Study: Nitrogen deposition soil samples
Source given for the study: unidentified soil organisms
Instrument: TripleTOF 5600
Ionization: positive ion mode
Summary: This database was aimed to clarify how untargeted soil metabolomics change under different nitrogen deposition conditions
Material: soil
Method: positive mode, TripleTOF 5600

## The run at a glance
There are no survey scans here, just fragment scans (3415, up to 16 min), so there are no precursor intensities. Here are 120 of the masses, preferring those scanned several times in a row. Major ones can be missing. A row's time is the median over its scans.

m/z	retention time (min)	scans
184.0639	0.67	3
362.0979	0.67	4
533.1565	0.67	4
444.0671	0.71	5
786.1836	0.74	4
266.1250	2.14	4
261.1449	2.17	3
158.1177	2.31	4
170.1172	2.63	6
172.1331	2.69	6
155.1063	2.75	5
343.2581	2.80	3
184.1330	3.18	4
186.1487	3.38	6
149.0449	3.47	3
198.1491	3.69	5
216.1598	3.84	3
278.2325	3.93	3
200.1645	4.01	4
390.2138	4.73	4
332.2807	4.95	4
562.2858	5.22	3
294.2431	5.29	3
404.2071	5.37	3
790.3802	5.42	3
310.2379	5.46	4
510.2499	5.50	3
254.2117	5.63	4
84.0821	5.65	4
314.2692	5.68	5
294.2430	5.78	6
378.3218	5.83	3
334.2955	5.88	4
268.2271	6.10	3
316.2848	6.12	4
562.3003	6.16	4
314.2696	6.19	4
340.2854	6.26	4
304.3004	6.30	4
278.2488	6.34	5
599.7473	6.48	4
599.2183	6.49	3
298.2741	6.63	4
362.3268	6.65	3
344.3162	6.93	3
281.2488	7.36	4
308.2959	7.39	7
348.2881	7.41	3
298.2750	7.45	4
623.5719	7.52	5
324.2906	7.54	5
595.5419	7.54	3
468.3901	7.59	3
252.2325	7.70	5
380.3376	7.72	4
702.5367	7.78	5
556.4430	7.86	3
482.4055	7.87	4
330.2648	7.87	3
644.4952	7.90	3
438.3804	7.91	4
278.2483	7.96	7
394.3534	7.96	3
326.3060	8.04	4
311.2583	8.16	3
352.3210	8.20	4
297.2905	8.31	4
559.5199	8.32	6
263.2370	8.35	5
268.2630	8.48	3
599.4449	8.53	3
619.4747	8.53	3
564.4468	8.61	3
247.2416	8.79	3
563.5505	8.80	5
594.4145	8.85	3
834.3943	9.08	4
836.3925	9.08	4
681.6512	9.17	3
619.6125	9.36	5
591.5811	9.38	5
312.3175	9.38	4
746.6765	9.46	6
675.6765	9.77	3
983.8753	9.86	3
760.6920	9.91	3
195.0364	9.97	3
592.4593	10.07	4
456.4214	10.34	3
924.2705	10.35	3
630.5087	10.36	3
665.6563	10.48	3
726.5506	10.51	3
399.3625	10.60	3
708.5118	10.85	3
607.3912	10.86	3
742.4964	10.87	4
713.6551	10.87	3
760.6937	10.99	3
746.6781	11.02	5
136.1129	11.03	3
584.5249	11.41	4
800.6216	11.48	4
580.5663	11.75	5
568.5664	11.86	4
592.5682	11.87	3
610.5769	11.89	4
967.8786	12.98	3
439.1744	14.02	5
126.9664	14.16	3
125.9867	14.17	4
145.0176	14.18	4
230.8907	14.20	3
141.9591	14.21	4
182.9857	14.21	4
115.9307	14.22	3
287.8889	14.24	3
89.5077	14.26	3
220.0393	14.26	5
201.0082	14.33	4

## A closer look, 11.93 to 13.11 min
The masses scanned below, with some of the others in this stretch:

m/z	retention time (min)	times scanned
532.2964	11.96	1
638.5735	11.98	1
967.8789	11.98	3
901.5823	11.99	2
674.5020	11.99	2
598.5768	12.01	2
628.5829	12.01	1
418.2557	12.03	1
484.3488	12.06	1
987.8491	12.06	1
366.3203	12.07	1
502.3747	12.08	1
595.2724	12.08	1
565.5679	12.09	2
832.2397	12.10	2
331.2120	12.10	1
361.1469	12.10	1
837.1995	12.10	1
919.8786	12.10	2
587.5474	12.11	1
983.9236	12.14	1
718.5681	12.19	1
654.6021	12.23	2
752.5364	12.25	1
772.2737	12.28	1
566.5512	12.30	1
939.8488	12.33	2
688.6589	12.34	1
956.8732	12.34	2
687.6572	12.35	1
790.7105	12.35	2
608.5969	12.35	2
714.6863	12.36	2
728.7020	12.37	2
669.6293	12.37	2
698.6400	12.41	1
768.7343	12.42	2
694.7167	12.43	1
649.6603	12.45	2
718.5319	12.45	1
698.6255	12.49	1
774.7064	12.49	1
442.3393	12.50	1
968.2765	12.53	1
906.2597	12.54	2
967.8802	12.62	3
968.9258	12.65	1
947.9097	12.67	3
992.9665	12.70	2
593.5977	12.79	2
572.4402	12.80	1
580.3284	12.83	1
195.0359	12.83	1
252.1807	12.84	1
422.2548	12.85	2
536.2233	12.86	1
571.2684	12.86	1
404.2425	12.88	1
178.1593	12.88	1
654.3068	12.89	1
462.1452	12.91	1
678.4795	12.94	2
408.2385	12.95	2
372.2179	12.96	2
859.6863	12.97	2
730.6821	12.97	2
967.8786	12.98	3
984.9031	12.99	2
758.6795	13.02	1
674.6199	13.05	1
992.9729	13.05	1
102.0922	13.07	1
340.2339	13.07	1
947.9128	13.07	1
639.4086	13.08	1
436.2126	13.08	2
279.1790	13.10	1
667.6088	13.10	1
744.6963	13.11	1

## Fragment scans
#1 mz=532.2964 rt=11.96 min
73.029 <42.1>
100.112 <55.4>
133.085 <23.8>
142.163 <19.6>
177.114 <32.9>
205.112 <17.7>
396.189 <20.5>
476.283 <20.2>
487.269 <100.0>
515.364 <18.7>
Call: Low-mass fragments fit 100.112 C6H14N+, 73.029 C3H5O2+. No formula scored well. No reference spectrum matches.

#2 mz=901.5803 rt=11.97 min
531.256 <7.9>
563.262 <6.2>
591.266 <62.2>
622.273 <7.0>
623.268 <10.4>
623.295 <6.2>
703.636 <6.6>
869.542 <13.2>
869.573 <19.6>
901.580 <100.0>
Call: C56H77N4O6+; most likely C56H76N4O6 as [M+H]+. No structure assigned. Class: Tetrapyrroles and derivatives. This scan alone may not settle the call.
Assigned peaks: 901.580 precursor | 591.266 C35H35N4O5+ | 563.262 C34H35N4O4+ | 531.256 C36H35O4+

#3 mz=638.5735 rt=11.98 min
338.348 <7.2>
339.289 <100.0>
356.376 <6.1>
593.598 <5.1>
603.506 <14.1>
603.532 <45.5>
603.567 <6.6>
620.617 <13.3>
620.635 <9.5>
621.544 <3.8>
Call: diacylglycerol; DG 18:1_18:1; C39H72O5; [M+NH4]+.
Assigned peaks: 603.532 C39H71O4+ (loss of H2O + NH3) | 339.289 C21H39O3+

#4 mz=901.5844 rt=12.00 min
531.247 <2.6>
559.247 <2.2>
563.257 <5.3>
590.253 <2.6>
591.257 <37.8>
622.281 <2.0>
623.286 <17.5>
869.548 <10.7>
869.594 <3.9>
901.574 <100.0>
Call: Tentative composition C56H77N4O6+.
Assigned peaks: 623.286 C36H39N4O6+ | 591.257 C35H35N4O5+ | 590.253 C37H36NO6+ | 563.257 C35H35N2O5+ | 559.247 C37H35O5+ | 531.247 C31H35N2O6+

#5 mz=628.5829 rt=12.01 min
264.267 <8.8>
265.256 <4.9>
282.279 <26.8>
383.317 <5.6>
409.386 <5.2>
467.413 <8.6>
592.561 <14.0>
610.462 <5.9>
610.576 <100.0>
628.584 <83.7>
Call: C38H78NO5+; most likely C38H77NO5 as [M+H]+. No structure assigned. This scan alone may not settle the call.
Assigned peaks: 628.584 precursor | 610.576 C38H76NO4+ (loss of H2O) | 282.279 C18H36NO+ | 264.267 C18H34N+

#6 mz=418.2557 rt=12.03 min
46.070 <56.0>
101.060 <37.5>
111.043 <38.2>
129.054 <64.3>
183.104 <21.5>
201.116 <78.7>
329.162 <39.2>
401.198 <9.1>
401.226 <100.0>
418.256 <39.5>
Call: Ranked ion formulas (unconfirmed): C19H36N3O7+, score 0.61. Assuming C19H36N3O7+: assigned product ions: 401.226 C19H33N2O7+, 329.162 C16H25O7+, 183.104 C10H15O3+, 101.060 C5H9O2+. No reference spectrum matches.

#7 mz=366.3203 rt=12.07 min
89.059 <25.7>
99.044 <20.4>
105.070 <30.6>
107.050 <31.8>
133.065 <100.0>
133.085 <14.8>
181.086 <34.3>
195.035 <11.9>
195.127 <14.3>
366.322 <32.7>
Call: Low-mass fragments fit 89.059 C4H9O2+. Commonly read as 89.059 (polyethylene glycol unit), though other structures fit. No formula scored well. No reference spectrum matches.

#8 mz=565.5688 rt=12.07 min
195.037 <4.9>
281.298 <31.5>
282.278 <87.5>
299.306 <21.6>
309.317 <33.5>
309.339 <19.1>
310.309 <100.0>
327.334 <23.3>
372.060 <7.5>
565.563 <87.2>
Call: Likely N-[2-(hexadecanoylamino)ethyl]octadecanamide, CCCCCCCCCCCCCCCCCC(=O)NCCNC(=O)CCCCCCCCCCCCCCC or a close isomer (C36H72N2O2, [M+H]+). Class: Fatty Acyls.
Assigned peaks: 565.563 precursor | 310.309 C20H40NO+ | 309.317 C21H41O+ | 299.306 C18H39N2O+ | 282.278 C18H36NO+ | 281.298 C18H37N2+

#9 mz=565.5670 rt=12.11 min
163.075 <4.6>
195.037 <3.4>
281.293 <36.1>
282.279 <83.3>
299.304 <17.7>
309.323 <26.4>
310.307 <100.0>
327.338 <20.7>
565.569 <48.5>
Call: Ion formula C36H73N2O2+; adduct and structure open. This scan alone may not settle the call.

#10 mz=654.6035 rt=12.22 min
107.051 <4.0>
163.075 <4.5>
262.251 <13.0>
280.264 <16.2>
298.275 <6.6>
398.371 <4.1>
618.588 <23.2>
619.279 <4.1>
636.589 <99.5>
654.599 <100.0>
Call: Tentatively the lipid Cer 40:1;O4 (C40H79NO5, [M+H]+).
Assigned peaks: 654.599 precursor | 636.589 C40H78NO4+ (loss of H2O) | 618.588 C40H76NO3+ (loss of 2 H2O) | 298.275 C18H36NO2+ | 280.264 C18H34NO+ | 163.075 C10H11O2+

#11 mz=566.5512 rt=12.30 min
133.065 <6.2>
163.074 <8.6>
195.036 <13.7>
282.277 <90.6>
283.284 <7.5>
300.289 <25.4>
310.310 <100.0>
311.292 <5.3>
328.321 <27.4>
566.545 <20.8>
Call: C36H72NO3+; most likely C36H71NO3 as [M+H]+. No structure assigned. Class: Fatty Acyls.
Candidates for C36H71NO3 [M+H]+, with the chance of each: N-hexadecanoyl-N-(2-hydroxyethyl)octadecanamide, CCCCCCCCCCCCCCCCCC(=O)N(CCO)C(=O)CCCCCCCCCCCCCCC: 0.06 | CCCCCCCCCCCCCCCCCC(=O)NCCOC(=O)CCCCCCCCCCCCCCC (in silico): 0.03 | CCCCCCCCCCCCCCCCCC(=O)OCCNC(=O)CCCCCCCCCCCCCCC (in silico): 0.03 | not listed: 0.88
Assigned peaks: 328.321 C20H42NO2+ | 311.292 C20H39O2+ | 310.310 C20H40NO+ | 300.289 C18H38NO2+ | 133.065 C9H9O+

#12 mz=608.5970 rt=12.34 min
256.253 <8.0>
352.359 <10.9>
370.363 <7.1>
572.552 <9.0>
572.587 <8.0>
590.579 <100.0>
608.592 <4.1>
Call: Ion formula C39H78NO3+; adduct and structure open. This scan alone may not settle the call.

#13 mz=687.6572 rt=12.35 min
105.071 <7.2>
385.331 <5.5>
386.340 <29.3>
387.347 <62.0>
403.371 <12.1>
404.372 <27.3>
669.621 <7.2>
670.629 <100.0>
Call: C44H84N3O2+; most likely C44H80N2O2 as [M+NH4]+. No structure assigned. The selected precursor is its M+1 isotope peak.

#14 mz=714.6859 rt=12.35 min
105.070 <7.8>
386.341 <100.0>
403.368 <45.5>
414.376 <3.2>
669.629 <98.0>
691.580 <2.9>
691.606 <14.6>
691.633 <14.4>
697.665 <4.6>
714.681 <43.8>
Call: Neutral losses: C2H7N to 669.629. Ranked ion formulas (unconfirmed): C46H88N3O2+, score 0.11. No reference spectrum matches.

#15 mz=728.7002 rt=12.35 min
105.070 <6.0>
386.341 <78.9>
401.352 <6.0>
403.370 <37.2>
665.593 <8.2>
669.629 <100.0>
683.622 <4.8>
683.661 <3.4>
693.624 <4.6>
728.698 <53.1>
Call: Neutral losses: C3H9N to 669.629. Low-mass fragments fit 105.070 C8H9+. No formula scored well. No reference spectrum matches.

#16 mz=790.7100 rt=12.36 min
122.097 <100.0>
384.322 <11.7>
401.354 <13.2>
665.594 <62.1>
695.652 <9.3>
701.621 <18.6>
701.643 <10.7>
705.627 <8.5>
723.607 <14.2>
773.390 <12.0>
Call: Low-mass fragments fit 122.097 C8H12N+. No formula scored well. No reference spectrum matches.

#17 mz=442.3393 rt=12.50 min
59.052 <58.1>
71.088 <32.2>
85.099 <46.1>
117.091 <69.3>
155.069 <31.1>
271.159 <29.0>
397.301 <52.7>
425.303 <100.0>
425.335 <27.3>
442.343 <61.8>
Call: No formula scored well. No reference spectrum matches.

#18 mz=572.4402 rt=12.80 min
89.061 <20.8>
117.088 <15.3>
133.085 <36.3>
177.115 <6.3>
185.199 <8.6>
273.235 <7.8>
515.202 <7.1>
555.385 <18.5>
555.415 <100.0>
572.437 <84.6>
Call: Neutral losses: NH3 to 555.415. Low-mass fragments fit 89.061 C4H9O2+. Commonly read as 89.061 (polyethylene glycol unit), though other structures fit. No formula scored well. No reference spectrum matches.

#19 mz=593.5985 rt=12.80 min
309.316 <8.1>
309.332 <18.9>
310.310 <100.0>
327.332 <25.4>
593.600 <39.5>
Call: Likely CCCCCCCCCCCCCCCCCC(=O)NCCNC(=O)CCCCCCCCCCCCCCCCC or a close isomer (C38H76N2O2, [M+H]+). Class: Fatty Acyls.
Assigned peaks: 593.600 precursor | 310.310 C20H40NO+ | 309.316 C21H41O+

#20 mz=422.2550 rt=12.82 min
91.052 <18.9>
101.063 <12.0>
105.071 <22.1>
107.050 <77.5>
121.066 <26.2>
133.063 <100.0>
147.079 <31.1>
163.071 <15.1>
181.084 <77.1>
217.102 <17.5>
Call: Ion formula C23H36NO6+; adduct and structure open. This ion alone may not settle the call.

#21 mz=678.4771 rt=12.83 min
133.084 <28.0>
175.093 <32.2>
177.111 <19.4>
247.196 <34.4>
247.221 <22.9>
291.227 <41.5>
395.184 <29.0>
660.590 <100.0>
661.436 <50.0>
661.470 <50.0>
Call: Ion formula C35H68NO11+; adduct and structure open. This scan alone may not settle the call.

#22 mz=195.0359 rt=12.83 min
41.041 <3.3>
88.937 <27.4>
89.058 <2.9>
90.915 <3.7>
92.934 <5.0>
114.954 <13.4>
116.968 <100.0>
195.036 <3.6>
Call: Likely inorganic or metal-containing ion.

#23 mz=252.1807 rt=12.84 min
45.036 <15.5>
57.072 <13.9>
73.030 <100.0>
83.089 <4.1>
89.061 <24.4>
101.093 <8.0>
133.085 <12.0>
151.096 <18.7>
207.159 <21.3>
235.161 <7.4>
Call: Tentatively 2-[2-(2-butoxyethoxy)ethoxy]ethyl formate, CCCCOCCOCCOCCOC=O or a related isomer (C11H22O5, [M+NH4]+). Class: Carboxylic acids and derivatives.
Candidates for C11H22O5 [M+NH4]+, with the chance of each: 2-[2-(2-butoxyethoxy)ethoxy]ethyl formate, CCCCOCCOCCOCCOC=O: 0.42 | not listed: 0.58
Assigned peaks: 207.159 C10H23O4+ (loss of CH3NO) | 151.096 C6H15O4+ (loss of C5H11NO) | 89.061 C4H9O2+ (loss of C7H17NO3) | 73.030 C3H5O2+

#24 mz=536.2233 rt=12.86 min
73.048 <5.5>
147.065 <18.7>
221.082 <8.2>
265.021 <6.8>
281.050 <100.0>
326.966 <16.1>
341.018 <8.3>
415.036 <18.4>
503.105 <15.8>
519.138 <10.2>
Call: Likely siloxane background ion.

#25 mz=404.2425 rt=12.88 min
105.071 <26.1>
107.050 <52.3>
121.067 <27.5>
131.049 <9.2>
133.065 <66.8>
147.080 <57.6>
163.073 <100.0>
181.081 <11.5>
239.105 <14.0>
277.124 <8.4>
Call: Ion formula C23H34NO5+; adduct and structure open.
Assigned peaks: 147.080 C10H11O+ | 133.065 C9H9O+ | 131.049 C9H7O+ | 107.050 C7H7O+ | 105.071 C8H9+

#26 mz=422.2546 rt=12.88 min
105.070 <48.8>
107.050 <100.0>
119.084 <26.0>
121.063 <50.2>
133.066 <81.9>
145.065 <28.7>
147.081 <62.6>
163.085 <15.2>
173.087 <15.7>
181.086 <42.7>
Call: C23H36NO6+; most likely C23H32O6 as [M+NH4]+. No structure assigned.
Assigned peaks: 181.086 C10H13O3+ | 147.081 C10H11O+ | 145.065 C10H9O+ | 133.066 C9H9O+ | 107.050 C7H7O+ | 105.070 C8H9+

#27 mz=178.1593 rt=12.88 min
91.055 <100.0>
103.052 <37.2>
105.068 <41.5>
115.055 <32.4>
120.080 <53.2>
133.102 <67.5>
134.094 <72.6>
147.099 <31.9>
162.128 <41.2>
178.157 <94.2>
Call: Neutral losses: C2H7N to 133.102. Low-mass fragments fit 162.128 C11H16N+, 133.102 C10H13+, 91.055 C7H7+. Commonly read as 91.055 (benzyl or tropylium), though other structures fit. No formula scored well. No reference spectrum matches.

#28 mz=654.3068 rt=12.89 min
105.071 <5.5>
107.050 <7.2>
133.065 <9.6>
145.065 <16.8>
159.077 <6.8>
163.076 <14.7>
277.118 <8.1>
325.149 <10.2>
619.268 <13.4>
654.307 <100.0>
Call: Neutral losses: H2O + NH3 to 619.268. Low-mass fragments fit 105.071 C8H9+. No formula scored well. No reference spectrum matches.

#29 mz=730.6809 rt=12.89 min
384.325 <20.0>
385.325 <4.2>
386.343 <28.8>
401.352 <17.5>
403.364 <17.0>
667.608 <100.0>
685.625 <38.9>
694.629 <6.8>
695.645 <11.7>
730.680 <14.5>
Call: Neutral losses: H2O + NH3 to 695.645, C2H7N to 685.625. No formula scored well. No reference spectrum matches.

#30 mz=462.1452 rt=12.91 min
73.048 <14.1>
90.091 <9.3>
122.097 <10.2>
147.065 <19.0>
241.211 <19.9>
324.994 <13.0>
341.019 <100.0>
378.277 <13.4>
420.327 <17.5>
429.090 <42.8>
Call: Likely siloxane background ion.

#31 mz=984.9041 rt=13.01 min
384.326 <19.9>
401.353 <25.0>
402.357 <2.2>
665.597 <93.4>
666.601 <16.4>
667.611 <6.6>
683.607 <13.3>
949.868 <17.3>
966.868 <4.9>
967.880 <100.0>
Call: Neutral losses: NH3 to 967.880, H2O + NH3 to 949.868. No formula scored well. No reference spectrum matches.

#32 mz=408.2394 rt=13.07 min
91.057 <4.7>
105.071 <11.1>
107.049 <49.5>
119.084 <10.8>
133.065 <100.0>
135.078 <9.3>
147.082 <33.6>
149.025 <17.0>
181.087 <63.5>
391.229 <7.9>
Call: C22H34NO6+; most likely C22H30O6 as [M+NH4]+. No structure assigned.
Assigned peaks: 181.087 C10H13O3+ | 149.025 C8H5O3+ | 147.082 C10H11O+ | 133.065 C9H9O+ | 107.049 C7H7O+ | 105.071 C8H9+

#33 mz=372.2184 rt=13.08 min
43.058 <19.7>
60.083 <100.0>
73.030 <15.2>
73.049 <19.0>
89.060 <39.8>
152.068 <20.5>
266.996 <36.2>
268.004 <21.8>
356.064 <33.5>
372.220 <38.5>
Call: Low-mass fragments fit 89.060 C4H9O2+. Commonly read as 89.060 (polyethylene glycol unit), though other structures fit. No formula scored well. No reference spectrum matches.

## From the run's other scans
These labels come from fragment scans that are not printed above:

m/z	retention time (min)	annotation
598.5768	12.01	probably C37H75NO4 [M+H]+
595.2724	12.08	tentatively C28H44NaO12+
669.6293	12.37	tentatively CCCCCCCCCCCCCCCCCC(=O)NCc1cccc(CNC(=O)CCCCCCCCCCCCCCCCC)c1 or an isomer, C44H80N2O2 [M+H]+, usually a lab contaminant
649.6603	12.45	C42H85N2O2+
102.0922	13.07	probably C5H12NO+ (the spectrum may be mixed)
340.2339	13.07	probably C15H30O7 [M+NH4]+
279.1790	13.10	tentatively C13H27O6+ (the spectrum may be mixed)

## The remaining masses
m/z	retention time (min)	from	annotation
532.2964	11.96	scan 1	no label
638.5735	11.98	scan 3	DG 18:1_18:1, C39H72O5 [M+NH4]+
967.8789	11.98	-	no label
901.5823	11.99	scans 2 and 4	probably C56H76N4O6 [M+H]+
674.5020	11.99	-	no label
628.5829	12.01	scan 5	probably C38H77NO5 [M+H]+
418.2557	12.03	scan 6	no label
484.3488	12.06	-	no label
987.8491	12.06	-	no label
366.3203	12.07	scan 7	no label
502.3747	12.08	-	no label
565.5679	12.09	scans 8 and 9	likely N-[2-(hexadecanoylamino)ethyl]octadecanamide or an isomer, C36H72N2O2 [M+H]+, usually a lab contaminant
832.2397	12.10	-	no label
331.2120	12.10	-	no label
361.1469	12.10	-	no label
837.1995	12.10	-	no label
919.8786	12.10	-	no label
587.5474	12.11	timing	probably [M+Na]+ of the molecule that gives 565.5679 (likely N-[2-(hexadecanoylamino)ethyl]octadecanamide or an isomer), usually a lab contaminant
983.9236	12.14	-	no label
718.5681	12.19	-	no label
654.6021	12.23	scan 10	tentatively Cer 40:1;O4, C40H79NO5 [M+H]+
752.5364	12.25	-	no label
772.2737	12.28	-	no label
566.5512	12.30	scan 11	probably C36H71NO3 [M+H]+
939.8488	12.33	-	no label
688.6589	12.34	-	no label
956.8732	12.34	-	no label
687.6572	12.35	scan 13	perhaps an isotope peak of C44H84N3O2+
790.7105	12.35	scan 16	no label
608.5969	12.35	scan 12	probably C39H78NO3+
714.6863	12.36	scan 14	no label
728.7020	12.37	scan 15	no label
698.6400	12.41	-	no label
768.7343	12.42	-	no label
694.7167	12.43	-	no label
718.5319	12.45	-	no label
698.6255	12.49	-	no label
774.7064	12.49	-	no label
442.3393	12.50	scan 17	no label
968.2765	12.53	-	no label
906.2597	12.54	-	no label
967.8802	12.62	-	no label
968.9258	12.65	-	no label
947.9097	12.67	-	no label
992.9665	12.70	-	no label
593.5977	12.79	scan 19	likely CCCCCCCCCCCCCCCCCC(=O)NCCNC(=O)CCCCCCCCCCCCCCCCC or an isomer, C38H76N2O2 [M+H]+, usually a lab contaminant
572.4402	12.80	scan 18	no label
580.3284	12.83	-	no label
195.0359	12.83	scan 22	probably an inorganic or metal-containing ion
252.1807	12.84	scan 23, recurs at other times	tentatively 2-[2-(2-butoxyethoxy)ethoxy]ethyl formate or an isomer, C11H22O5 [M+NH4]+, usually a lab contaminant (perhaps background, or a peak's tail)
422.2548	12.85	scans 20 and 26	probably C23H32O6 [M+NH4]+
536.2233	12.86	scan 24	probably a siloxane background ion
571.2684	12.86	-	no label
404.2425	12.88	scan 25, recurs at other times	C23H34NO5+ (perhaps background, or a peak's tail)
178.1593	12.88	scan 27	no label
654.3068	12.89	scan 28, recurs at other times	no label (perhaps background, or a peak's tail)
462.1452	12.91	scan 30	probably a siloxane background ion
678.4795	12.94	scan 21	probably C35H68NO11+
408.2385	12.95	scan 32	probably C22H30O6 [M+NH4]+
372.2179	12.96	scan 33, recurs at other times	no label (perhaps background, or a peak's tail)
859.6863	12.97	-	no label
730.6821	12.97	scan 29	no label
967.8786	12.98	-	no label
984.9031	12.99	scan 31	no label
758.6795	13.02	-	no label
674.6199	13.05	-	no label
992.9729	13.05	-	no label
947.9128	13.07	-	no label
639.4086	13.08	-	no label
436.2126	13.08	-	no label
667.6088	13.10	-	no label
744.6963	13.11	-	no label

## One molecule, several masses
- At 12.09 min, 2 masses probably come from one molecule, likely N-[2-(hexadecanoylamino)ethyl]octadecanamide or an isomer (C36H72N2O2), usually a lab contaminant: 565.5679 [M+H]+ and 587.5474 [M+Na]+.